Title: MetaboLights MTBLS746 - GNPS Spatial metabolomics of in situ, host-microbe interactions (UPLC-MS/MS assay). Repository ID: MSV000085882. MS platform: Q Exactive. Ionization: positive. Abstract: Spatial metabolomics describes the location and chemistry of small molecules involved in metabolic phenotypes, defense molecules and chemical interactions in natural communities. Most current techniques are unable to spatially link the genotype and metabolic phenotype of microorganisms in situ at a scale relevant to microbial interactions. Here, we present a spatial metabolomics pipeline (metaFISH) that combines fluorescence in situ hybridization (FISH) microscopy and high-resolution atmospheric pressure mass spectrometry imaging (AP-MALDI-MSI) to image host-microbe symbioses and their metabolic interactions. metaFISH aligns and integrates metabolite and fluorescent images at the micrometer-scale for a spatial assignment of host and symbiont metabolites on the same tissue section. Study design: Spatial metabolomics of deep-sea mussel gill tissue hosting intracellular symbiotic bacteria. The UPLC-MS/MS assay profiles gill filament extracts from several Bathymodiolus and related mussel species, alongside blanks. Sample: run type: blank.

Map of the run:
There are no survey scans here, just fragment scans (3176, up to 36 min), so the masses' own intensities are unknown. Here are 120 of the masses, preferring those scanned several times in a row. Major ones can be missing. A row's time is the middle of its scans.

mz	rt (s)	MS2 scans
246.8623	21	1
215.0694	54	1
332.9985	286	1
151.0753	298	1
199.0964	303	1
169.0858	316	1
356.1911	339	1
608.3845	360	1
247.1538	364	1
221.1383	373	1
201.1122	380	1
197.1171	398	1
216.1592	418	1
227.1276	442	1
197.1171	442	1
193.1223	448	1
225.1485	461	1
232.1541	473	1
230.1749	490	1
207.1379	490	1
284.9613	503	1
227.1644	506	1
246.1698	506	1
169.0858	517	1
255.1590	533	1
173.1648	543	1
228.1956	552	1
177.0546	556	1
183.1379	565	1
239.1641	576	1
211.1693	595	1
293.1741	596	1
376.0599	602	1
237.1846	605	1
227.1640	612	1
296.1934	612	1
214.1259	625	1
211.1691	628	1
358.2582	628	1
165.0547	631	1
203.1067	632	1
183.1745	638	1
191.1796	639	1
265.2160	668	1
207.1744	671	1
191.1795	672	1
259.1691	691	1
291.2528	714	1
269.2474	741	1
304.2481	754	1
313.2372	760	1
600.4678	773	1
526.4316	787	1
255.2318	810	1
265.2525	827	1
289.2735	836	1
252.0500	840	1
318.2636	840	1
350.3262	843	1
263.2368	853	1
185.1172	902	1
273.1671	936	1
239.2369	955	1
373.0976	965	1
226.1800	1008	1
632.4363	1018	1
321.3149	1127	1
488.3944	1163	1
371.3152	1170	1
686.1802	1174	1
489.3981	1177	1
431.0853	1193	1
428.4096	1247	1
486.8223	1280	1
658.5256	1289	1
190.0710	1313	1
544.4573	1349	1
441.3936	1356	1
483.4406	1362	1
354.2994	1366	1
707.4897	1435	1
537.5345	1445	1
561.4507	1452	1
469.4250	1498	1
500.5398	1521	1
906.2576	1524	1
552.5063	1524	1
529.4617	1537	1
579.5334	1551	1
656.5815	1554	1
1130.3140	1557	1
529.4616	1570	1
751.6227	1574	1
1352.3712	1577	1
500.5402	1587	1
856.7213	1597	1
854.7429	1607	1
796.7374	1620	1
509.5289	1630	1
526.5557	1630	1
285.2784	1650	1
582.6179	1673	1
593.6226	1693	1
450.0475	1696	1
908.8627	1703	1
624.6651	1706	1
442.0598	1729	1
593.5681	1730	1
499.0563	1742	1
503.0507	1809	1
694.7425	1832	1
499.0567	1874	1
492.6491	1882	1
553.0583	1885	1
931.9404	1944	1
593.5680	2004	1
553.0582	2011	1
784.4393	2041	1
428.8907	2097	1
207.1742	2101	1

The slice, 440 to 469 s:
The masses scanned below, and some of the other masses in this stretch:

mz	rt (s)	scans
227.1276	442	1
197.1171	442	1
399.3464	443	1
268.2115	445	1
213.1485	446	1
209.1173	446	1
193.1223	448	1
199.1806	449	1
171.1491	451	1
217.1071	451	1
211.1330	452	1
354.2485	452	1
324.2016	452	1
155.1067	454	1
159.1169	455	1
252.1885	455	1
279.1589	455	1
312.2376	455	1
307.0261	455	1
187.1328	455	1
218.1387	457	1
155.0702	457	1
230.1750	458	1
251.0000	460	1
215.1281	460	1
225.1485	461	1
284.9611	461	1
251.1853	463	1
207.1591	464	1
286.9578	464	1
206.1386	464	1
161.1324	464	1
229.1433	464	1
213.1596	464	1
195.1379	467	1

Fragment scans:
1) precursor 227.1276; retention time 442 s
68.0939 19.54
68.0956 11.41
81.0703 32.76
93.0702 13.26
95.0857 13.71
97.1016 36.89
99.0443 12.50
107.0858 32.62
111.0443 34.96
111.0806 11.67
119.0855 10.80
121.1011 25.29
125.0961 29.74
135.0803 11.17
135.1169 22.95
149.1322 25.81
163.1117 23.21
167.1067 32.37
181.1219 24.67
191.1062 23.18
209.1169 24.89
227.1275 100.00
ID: Ion C12H19O4+, likely [M+H]+ of C12H18O4; structure open. Confidence 0.82.
Candidates for C12H18O4 [M+H]+, with the chance of each:
C#CCOC(=O)CCCCCCCC(=O)O (in silico), p=0.17
[(2E,6E)-8-acetyloxyocta-2,6-dienyl] acetate, CC(=O)OCC=CCCC=CCOC(C)=O, p=0.09
bis(3-methylbut-2-enyl), CC(C)=CCOC(=O)C(=O)OCC=C(C)C, p=0.03
not listed, p=0.71
Peaks:
m/z 81.0703 C6H9+ loss of C6H10O4
m/z 93.0702 C7H9+ loss of C5H10O4
m/z 95.0857 C7H11+ loss of C5H8O4
m/z 97.1016 C7H13+ loss of C5H6O4
m/z 99.0443 C5H7O2+ loss of C7H12O2
m/z 107.0858 C8H11+ loss of C4H8O4
m/z 111.0443 C6H7O2+ loss of C6H12O2
m/z 111.0806 C7H11O+ loss of C5H8O3
m/z 119.0855 C9H11+ loss of C3H8O4
m/z 121.1011 C9H13+ loss of C3H6O4
m/z 125.0961 C8H13O+ loss of C4H6O3
m/z 135.0803 C9H11O+ loss of C3H8O3
m/z 135.1169 C10H15+ loss of C2H4O4
m/z 149.1322 C11H17+ loss of CH2O4
m/z 163.1117 C11H15O+ loss of CH2O2 + H2O
m/z 167.1067 C10H15O2+ loss of C2H4O2
m/z 181.1219 C11H17O2+ loss of CH2O2
m/z 191.1062 C12H15O2+ loss of 2 H2O
m/z 209.1169 C12H17O3+ loss of H2O
m/z 227.1275 C12H19O4+ (precursor)

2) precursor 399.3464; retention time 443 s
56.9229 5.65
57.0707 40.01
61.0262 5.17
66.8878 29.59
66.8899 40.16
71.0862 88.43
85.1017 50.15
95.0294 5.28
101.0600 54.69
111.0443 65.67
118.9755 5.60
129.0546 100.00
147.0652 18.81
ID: Ion C24H47O4+, likely [M+H]+ of C24H46O4; structure open. Confidence 0.97.
Candidates for C24H46O4 [M+H]+, with the chance of each:
bis(7-methyloctyl) hexanedioate, CC(C)CCCCCCOC(=O)CCCCC(=O)OCCCCCCC(C)C, p=0.16
dinonyl hexanedioate, CCCCCCCCCOC(=O)CCCCC(=O)OCCCCCCCCC, p=0.03
not listed, p=0.81
Peaks:
m/z 57.0707 C4H9+
m/z 71.0862 C5H11+
m/z 85.1017 C6H13+
m/z 101.0600 C5H9O2+
m/z 111.0443 C6H7O2+
m/z 129.0546 C6H9O3+
m/z 147.0652 C6H11O4+

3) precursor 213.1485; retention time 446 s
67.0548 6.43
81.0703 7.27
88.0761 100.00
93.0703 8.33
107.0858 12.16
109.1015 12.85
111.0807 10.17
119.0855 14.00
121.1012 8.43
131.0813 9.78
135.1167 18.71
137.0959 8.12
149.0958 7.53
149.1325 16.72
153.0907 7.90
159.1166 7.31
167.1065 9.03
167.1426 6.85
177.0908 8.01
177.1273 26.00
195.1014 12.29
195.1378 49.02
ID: Ion C12H21O3+, likely [M+H]+ of C12H20O3; structure open. Confidence 0.85.
Peaks:
m/z 67.0548 C5H7+ loss of C7H14O3
m/z 81.0703 C6H9+ loss of C6H12O3
m/z 93.0703 C7H9+ loss of C5H12O3
m/z 107.0858 C8H11+ loss of C4H10O3
m/z 109.1015 C8H13+ loss of C4H8O3
m/z 111.0807 C7H11O+ loss of C5H10O2
m/z 119.0855 C9H11+
m/z 121.1012 C9H13+ loss of C3H8O3
m/z 135.1167 C10H15+ loss of C2H6O3
m/z 137.0959 C9H13O+ loss of C3H8O2
m/z 149.0958 C10H13O+
m/z 149.1325 C11H17+ loss of CH2O2 + H2O
m/z 153.0907 C9H13O2+ loss of C3H8O
m/z 159.1166 C12H15+ loss of 3 H2O
m/z 167.1065 C10H15O2+ loss of C2H6O
m/z 167.1426 C11H19O+ loss of CH2O2
m/z 177.1273 C12H17O+ loss of 2 H2O
m/z 195.1378 C12H19O2+ loss of H2O

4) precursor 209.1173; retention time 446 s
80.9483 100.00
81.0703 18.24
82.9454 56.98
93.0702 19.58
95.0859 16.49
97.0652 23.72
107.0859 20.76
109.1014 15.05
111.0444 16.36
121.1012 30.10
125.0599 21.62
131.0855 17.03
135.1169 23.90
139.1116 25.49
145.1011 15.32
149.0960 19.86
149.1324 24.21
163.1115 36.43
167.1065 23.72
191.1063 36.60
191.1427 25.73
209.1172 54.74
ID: Comes out with scan 1, and together they fit one molecule, C12H18O4, as [M+H]+ there and [M+H-H2O]+ here. That would make the ion C12H17O3+.
Peaks:
m/z 81.0703 C6H9+ loss of C6H8O3
m/z 93.0702 C7H9+ loss of C5H8O3
m/z 95.0859 C7H11+ loss of C5H6O3
m/z 97.0652 C6H9O+ loss of C6H8O2
m/z 107.0859 C8H11+ loss of C4H6O3
m/z 109.1014 C8H13+ loss of C4H4O3
m/z 111.0444 C6H7O2+ loss of C6H10O
m/z 121.1012 C9H13+ loss of C3H4O3
m/z 125.0599 C7H9O2+ loss of C5H8O
m/z 131.0855 C10H11+ loss of C2H6O3
m/z 135.1169 C10H15+ loss of C2H2O3
m/z 139.1116 C9H15O+ loss of C3H2O2
m/z 145.1011 C11H13+ loss of CH2O2 + H2O
m/z 149.0960 C10H13O+ loss of C2H4O2
m/z 163.1115 C11H15O+ loss of CH2O2
m/z 167.1065 C10H15O2+ loss of C2H2O
m/z 191.1063 C12H15O2+ loss of H2O
m/z 209.1172 C12H17O3+ (precursor)

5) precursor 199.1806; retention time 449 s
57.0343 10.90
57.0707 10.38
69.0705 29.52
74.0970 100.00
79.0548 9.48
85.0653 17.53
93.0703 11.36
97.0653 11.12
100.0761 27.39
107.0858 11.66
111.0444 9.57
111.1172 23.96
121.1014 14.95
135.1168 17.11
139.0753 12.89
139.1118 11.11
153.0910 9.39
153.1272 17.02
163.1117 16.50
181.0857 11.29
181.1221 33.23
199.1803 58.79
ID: Ion C11H23N2O+, likely [M+H]+ of C11H22N2O; structure open. Confidence 0.88.
Candidates for C11H22N2O [M+H]+, with the chance of each:
3-cyclohexyl-1,1-diethylurea, CCN(CC)C(=O)NC1CCCCC1, p=0.16
not listed, p=0.84
Peaks:
m/z 57.0343 C3H5O+ loss of C8H18N2
m/z 57.0707 C4H9+ loss of C7H14N2O
m/z 69.0705 C5H9+ loss of C6H14N2O
m/z 74.0970 C4H12N+ loss of C7H11NO
m/z 79.0548 C6H7+
m/z 85.0653 C5H9O+ loss of C6H14N2
m/z 93.0703 C7H9+
m/z 97.0653 C6H9O+ loss of C5H14N2
m/z 100.0761 C5H10NO+ loss of C6H13N
m/z 107.0858 C8H11+
m/z 111.1172 C8H15+ loss of C3H8N2O
m/z 121.1014 C9H13+
m/z 135.1168 C10H15+
m/z 139.1118 C9H15O+ loss of C2H8N2
m/z 153.1272 C10H17O+ loss of CH6N2
m/z 199.1803 C11H23N2O+ (precursor)

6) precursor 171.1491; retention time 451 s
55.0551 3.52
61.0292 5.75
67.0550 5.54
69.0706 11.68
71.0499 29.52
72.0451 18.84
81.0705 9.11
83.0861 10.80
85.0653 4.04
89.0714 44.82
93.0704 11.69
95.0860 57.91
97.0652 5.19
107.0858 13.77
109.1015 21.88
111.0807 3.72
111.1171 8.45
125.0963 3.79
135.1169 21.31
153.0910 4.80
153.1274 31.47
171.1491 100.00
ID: Ion C9H19N2O+, likely [M+H]+ of C9H18N2O; structure open. Confidence 0.91.
Peaks:
m/z 55.0551 C4H7+ loss of C5H12N2O
m/z 67.0550 C5H7+ loss of C4H12N2O
m/z 69.0706 C5H9+ loss of C4H10N2O
m/z 71.0499 C4H7O+ loss of C5H12N2
m/z 72.0451 C3H6NO+ loss of C6H13N
m/z 81.0705 C6H9+ loss of C3H10N2O
m/z 83.0861 C6H11+ loss of C3H8N2O
m/z 85.0653 C5H9O+ loss of C4H10N2
m/z 89.0714 C3H9N2O+ loss of C6H10
m/z 93.0704 C7H9+
m/z 95.0860 C7H11+ loss of C2H8N2O
m/z 97.0652 C6H9O+ loss of C3H10N2
m/z 107.0858 C8H11+
m/z 109.1015 C8H13+ loss of CH6N2O
m/z 111.0807 C7H11O+ loss of C2H8N2
m/z 111.1171 C8H15+ loss of CH4N2O
m/z 125.0963 C8H13O+ loss of CH6N2
m/z 171.1491 C9H19N2O+ (precursor)

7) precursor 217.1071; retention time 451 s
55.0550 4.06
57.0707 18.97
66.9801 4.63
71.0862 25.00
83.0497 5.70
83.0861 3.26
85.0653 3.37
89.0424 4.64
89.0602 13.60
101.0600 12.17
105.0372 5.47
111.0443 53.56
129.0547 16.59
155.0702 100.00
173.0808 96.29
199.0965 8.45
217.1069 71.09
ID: Composition C10H17O5+; not identified further. Confidence 0.99.
Peaks:
m/z 55.0550 C4H7+ loss of C6H10O5
m/z 57.0707 C4H9+ loss of C6H8O5
m/z 71.0862 C5H11+ loss of C5H6O5
m/z 83.0497 C5H7O+ loss of C5H10O4
m/z 89.0602 C4H9O2+ loss of C6H8O3
m/z 101.0600 C5H9O2+ loss of C5H8O3
m/z 111.0443 C6H7O2+ loss of C4H10O3
m/z 129.0547 C6H9O3+ loss of C4H8O2
m/z 155.0702 C8H11O3+ loss of C2H6O2
m/z 173.0808 C8H13O4+ loss of C2H4O
m/z 199.0965 C10H15O4+ loss of H2O
m/z 217.1069 C10H17O5+ (precursor)

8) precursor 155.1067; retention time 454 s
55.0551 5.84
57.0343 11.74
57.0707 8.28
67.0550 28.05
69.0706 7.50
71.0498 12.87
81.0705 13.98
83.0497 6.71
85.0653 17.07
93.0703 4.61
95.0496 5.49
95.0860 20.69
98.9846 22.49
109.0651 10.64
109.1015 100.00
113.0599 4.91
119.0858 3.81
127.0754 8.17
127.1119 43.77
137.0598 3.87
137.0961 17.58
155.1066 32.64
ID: Ion C9H15O2+, likely [M+H]+ of C9H14O2; structure open. Confidence 0.88.
Peaks:
m/z 55.0551 C4H7+ loss of C5H8O2
m/z 57.0343 C3H5O+ loss of C6H10O
m/z 57.0707 C4H9+ loss of C5H6O2
m/z 67.0550 C5H7+ loss of C4H8O2
m/z 69.0706 C5H9+ loss of C4H6O2
m/z 71.0498 C4H7O+ loss of C5H8O
m/z 81.0705 C6H9+ loss of C3H6O2
m/z 83.0497 C5H7O+ loss of C4H8O
m/z 85.0653 C5H9O+ loss of C4H6O
m/z 93.0703 C7H9+ loss of C2H6O2
m/z 95.0496 C6H7O+ loss of C3H8O
m/z 95.0860 C7H11+ loss of C2H4O2
m/z 109.0651 C7H9O+ loss of C2H6O
m/z 109.1015 C8H13+ loss of CH2O2
m/z 113.0599 C6H9O2+ loss of C3H6
m/z 127.0754 C7H11O2+ loss of C2H4
m/z 127.1119 C8H15O+ loss of CO
m/z 137.0961 C9H13O+ loss of H2O
m/z 155.1066 C9H15O2+ (precursor)

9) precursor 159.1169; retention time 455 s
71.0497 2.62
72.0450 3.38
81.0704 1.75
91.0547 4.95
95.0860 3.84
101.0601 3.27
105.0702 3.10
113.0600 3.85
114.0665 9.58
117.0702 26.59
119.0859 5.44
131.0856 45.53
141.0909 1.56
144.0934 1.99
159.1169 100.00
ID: Composition C12H15+; not identified further. Confidence 0.97.
Peaks:
m/z 91.0547 C7H7+ loss of C5H8
m/z 95.0860 C7H11+ loss of C5H4
m/z 105.0702 C8H9+ loss of C4H6
m/z 117.0702 C9H9+ loss of C3H6
m/z 119.0859 C9H11+ loss of C3H4
m/z 131.0856 C10H11+ loss of C2H4
m/z 159.1169 C12H15+ (precursor)

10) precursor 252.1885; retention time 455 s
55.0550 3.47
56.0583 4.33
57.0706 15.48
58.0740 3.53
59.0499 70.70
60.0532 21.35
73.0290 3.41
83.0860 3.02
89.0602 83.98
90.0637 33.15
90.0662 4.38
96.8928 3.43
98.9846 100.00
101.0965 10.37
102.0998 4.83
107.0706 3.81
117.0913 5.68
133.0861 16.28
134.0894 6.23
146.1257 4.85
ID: Best ion formula, uncertain: C12H27O5+. The selected precursor is its M+1 isotope peak. Confidence 0.60.

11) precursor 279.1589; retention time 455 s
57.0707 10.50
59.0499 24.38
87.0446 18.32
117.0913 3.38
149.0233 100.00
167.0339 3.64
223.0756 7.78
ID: Ion C16H23O4+, likely [M+H]+ of C16H22O4; structure open. Confidence 0.96.
Peaks:
m/z 57.0707 C4H9+
m/z 59.0499 C3H7O+
m/z 87.0446 C4H7O2+ loss of C12H16O2
m/z 149.0233 C8H5O3+ loss of C8H18O

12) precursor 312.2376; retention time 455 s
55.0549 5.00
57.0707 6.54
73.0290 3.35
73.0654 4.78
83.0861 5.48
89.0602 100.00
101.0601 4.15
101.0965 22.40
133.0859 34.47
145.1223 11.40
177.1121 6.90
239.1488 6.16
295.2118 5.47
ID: Likely 2-[2-[2-[2-(2-butoxyethoxy)ethoxy]ethoxy]ethoxy]ethanol, CCCCOCCOCCOCCOCCOCCO (C14H30O6, [M+NH4]+). Confidence 0.75. Class: Organooxygen compounds.
Candidates for C14H30O6 [M+NH4]+, with the chance of each:
2-[2-[2-[2-(2-butoxyethoxy)ethoxy]ethoxy]ethoxy]ethanol, CCCCOCCOCCOCCOCCOCCO, p=0.75
not listed, p=0.25
Peaks:
m/z 55.0549 C4H7+
m/z 57.0707 C4H9+ from *CCCC
m/z 73.0654 C4H9O+ from *OCCCC
m/z 83.0861 C6H11+
m/z 89.0602 C4H9O2+ from *CCOCCO
m/z 101.0601 C5H9O2+
m/z 101.0965 C6H13O+ from *CCOCCCC
m/z 133.0859 C6H13O3+ from *CCOCCOCCO
m/z 145.1223 C8H17O2+ from *CCOCCOCCCC
m/z 239.1488 C10H23O6+ from *OCCOCCOCCOCCOCCO
m/z 295.2118 C14H31O6+ loss of NH3

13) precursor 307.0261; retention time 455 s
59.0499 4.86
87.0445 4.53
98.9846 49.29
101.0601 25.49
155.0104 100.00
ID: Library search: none. Tentative formulas, best first: C8H12N4O5PS+, score 0.13; C8H12NaO11+, score 0.12. Fragments with one fitting formula: 101.0601 C5H9O2+.

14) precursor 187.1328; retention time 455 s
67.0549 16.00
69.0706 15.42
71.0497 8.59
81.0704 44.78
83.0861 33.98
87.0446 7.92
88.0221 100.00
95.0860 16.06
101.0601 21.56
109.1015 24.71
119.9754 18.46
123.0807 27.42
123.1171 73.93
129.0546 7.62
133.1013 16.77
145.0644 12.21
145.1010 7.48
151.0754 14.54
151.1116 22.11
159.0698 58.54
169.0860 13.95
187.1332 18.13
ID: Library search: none. No confident formula. Mass differences fit 2 H2O to 151.1116, 3 H2O to 133.1013, CH2O2 + H2O to 123.1171. Fragments with one fitting formula: 123.1171 C9H15+, 109.1015 C8H13+, 101.0601 C5H9O2+, 95.0860 C7H11+, 87.0446 C4H7O2+, 83.0861 C6H11+, 81.0704 C6H9+, 71.0497 C4H7O+, 69.0706 C5H9+, 67.0549 C5H7+.

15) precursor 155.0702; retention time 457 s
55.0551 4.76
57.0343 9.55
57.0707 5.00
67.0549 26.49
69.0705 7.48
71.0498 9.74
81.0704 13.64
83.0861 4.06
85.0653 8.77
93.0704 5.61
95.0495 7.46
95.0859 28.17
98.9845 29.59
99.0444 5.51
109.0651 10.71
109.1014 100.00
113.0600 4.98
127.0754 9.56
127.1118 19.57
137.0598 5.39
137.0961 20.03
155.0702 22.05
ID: Ion C8H11O3+, likely [M+H]+ of C8H10O3; structure open. Some main peaks are unassigned, so the spectrum may be mixed.

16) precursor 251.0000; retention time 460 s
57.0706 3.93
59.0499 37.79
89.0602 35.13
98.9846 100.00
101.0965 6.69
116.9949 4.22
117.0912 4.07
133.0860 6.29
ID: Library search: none. No confident formula.

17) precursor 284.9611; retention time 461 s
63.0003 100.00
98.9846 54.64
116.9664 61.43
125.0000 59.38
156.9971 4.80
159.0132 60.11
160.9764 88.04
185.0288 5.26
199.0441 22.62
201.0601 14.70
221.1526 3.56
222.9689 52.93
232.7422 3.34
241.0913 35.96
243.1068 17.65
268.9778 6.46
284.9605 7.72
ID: Tentatively Tris(2-chloroethyl) phosphate, O=P(OCCCl)(OCCCl)OCCCl or a related isomer (C6H12Cl3O4P, [M+H]+). Confidence 0.54.
Candidates for C6H12Cl3O4P [M+H]+, with the chance of each:
Tris(2-chloroethyl) phosphate, O=P(OCCCl)(OCCCl)OCCCl, p=0.26
not listed, p=0.74

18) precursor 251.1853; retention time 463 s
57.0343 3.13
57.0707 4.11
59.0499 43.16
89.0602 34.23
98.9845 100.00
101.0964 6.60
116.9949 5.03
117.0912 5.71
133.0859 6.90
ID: Ion C12H27O5+, likely [M+H]+ of C12H26O5; structure open. Some main peaks are unassigned, so the spectrum may be mixed.

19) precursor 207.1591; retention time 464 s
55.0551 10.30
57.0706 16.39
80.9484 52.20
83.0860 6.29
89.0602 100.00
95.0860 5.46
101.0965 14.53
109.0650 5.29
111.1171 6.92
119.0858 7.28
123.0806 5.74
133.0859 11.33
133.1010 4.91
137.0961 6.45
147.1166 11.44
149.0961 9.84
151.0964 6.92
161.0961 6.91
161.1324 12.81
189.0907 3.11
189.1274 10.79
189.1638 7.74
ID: [M+H]+ of C10H22O4; probably Triethylene glycol monobutyl ether, CCCCOCCOCCOCCO or a near isomer. Confidence 0.73.
Candidates for C10H22O4 [M+H]+, with the chance of each:
Triethylene glycol monobutyl ether, CCCCOCCOCCOCCO, p=0.18
not listed, p=0.82
Peaks:
m/z 55.0551 C4H7+
m/z 57.0706 C4H9+ loss of C6H14O4
m/z 83.0860 C6H11+
m/z 89.0602 C4H9O2+ loss of C6H14O2
m/z 95.0860 C7H11+
m/z 101.0965 C6H13O+ loss of C4H10O3
m/z 109.0650 C7H9O+
m/z 111.1171 C8H15+
m/z 119.0858 C9H11+
m/z 123.0806 C8H11O+
m/z 133.0859 C6H13O3+ loss of C4H10O
m/z 137.0961 C9H13O+
m/z 151.0964 C6H15O4+ loss of C4H8

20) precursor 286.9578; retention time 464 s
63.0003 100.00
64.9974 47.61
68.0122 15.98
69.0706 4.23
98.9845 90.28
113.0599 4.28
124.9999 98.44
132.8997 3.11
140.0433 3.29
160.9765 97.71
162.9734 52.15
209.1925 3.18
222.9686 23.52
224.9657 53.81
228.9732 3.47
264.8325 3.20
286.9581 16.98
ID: Ion C6H13Cl3O4P+, likely [M+H]+ of C6H12Cl3O4P; structure open. The selected precursor is its M+2 isotope peak. Confidence 0.74.

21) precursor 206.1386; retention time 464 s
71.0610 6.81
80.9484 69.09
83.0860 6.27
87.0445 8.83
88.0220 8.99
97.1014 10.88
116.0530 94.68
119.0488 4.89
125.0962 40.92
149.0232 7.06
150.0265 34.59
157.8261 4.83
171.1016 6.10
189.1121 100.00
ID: Likely Azelaic acid, O=C(O)CCCCCCCC(=O)O (C9H16O4, [M+NH4]+).

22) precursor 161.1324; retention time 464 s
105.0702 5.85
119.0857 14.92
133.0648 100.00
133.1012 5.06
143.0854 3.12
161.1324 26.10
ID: Composition C12H17+; not identified further.

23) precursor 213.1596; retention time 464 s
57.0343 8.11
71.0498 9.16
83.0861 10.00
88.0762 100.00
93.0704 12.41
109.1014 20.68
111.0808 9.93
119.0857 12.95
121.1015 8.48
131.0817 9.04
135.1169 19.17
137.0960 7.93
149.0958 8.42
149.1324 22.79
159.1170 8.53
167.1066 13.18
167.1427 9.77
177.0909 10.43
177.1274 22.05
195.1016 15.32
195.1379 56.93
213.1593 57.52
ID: Best ion formula, uncertain: C11H21N2O2+. Confidence 0.55.
Peaks:
m/z 57.0343 C3H5O+ loss of C8H16N2O
m/z 71.0498 C4H7O+ loss of C7H14N2O
m/z 83.0861 C6H11+ loss of C5H10N2O2
m/z 88.0762 C4H10NO+ loss of C7H11NO
m/z 93.0704 C7H9+ loss of C4H12N2O2
m/z 109.1014 C8H13+ loss of C3H8N2O2
m/z 111.0808 C7H11O+ loss of C4H10N2O
m/z 119.0857 C9H11+
m/z 121.1015 C9H13+ loss of C2H8N2O2
m/z 131.0817 C5H11N2O2+ loss of C6H10
m/z 135.1169 C10H15+ loss of CH6N2O2
m/z 137.0960 C9H13O+ loss of C2H8N2O
m/z 149.0958 C10H13O+
m/z 167.1066 C10H15O2+ loss of CH6N2
m/z 213.1593 C11H21N2O2+ (precursor)

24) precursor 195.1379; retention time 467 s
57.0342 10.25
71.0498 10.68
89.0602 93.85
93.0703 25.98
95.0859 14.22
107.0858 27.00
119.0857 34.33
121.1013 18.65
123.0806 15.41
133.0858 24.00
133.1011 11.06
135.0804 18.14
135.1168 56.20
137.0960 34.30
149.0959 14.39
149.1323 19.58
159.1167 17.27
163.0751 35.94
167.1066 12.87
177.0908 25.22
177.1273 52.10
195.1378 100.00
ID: Ion C12H19O2+, likely [M+H]+ of C12H18O2; structure open. Confidence 0.88.
Peaks:
m/z 57.0342 C3H5O+ loss of C9H14O
m/z 71.0498 C4H7O+ loss of C8H12O
m/z 93.0703 C7H9+ loss of C5H10O2
m/z 95.0859 C7H11+ loss of C5H8O2
m/z 107.0858 C8H11+ loss of C4H8O2
m/z 119.0857 C9H11+ loss of C3H8O2
m/z 121.1013 C9H13+ loss of C3H6O2
m/z 123.0806 C8H11O+ loss of C4H8O
m/z 133.1011 C10H13+ loss of C2H6O2
m/z 135.0804 C9H11O+ loss of C3H8O
m/z 135.1168 C10H15+ loss of C2H4O2
m/z 137.0960 C9H13O+ loss of C3H6O
m/z 149.0959 C10H13O+ loss of C2H6O
m/z 149.1323 C11H17+ loss of CH2O2
m/z 159.1167 C12H15+ loss of 2 H2O
m/z 167.1066 C10H15O2+ loss of C2H4
m/z 177.1273 C12H17O+ loss of H2O
m/z 195.1378 C12H19O2+ (precursor)

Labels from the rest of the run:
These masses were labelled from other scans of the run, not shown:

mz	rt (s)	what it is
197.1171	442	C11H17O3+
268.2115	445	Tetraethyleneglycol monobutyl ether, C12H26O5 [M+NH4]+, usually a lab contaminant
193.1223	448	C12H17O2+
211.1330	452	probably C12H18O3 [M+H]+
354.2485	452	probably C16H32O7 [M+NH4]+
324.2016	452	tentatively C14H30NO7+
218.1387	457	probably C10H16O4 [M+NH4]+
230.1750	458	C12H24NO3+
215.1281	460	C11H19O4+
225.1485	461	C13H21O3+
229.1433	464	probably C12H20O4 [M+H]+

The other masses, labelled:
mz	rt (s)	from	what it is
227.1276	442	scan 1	probably C12H18O4 [M+H]+
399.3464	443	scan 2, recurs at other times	probably C24H46O4 [M+H]+ (perhaps background, or a peak's tail)
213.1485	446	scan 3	probably C12H20O3 [M+H]+
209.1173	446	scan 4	C12H17O3+
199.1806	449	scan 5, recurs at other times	probably C11H22N2O [M+H]+ (perhaps background, or a peak's tail)
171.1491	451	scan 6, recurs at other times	probably C9H18N2O [M+H]+ (perhaps background, or a peak's tail)
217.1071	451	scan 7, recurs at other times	C10H17O5+ (perhaps background, or a peak's tail)
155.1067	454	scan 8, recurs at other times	probably C9H14O2 [M+H]+ (perhaps background, or a peak's tail)
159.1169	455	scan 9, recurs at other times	C12H15+ (perhaps background, or a peak's tail)
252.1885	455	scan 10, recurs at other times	perhaps an isotope peak of C12H27O5+ (perhaps background, or a peak's tail)
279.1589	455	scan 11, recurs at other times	probably C16H22O4 [M+H]+ (perhaps background, or a peak's tail)
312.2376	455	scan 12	likely 2-[2-[2-[2-(2-butoxyethoxy)ethoxy]ethoxy]ethoxy]ethanol, C14H30O6 [M+NH4]+, usually a lab contaminant
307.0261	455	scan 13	not assigned
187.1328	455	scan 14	not assigned
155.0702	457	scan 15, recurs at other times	probably C8H10O3 [M+H]+ (the spectrum may be mixed) (perhaps background, or a peak's tail)
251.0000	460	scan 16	not assigned
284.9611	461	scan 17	tentatively Tris(2-chloroethyl) phosphate or an isomer, C6H12Cl3O4P [M+H]+, usually a lab contaminant
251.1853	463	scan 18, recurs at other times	probably C12H26O5 [M+H]+ (the spectrum may be mixed) (perhaps background, or a peak's tail)
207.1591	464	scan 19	likely Triethylene glycol monobutyl ether or an isomer, C10H22O4 [M+H]+, usually a lab contaminant
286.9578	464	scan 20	perhaps an isotope peak of C6H13Cl3O4P+
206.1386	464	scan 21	likely Azelaic acid, C9H16O4 [M+NH4]+
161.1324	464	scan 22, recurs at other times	probably C12H17+ (perhaps background, or a peak's tail)
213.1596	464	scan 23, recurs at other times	tentatively C11H21N2O2+ (perhaps background, or a peak's tail)
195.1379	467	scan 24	probably C12H18O2 [M+H]+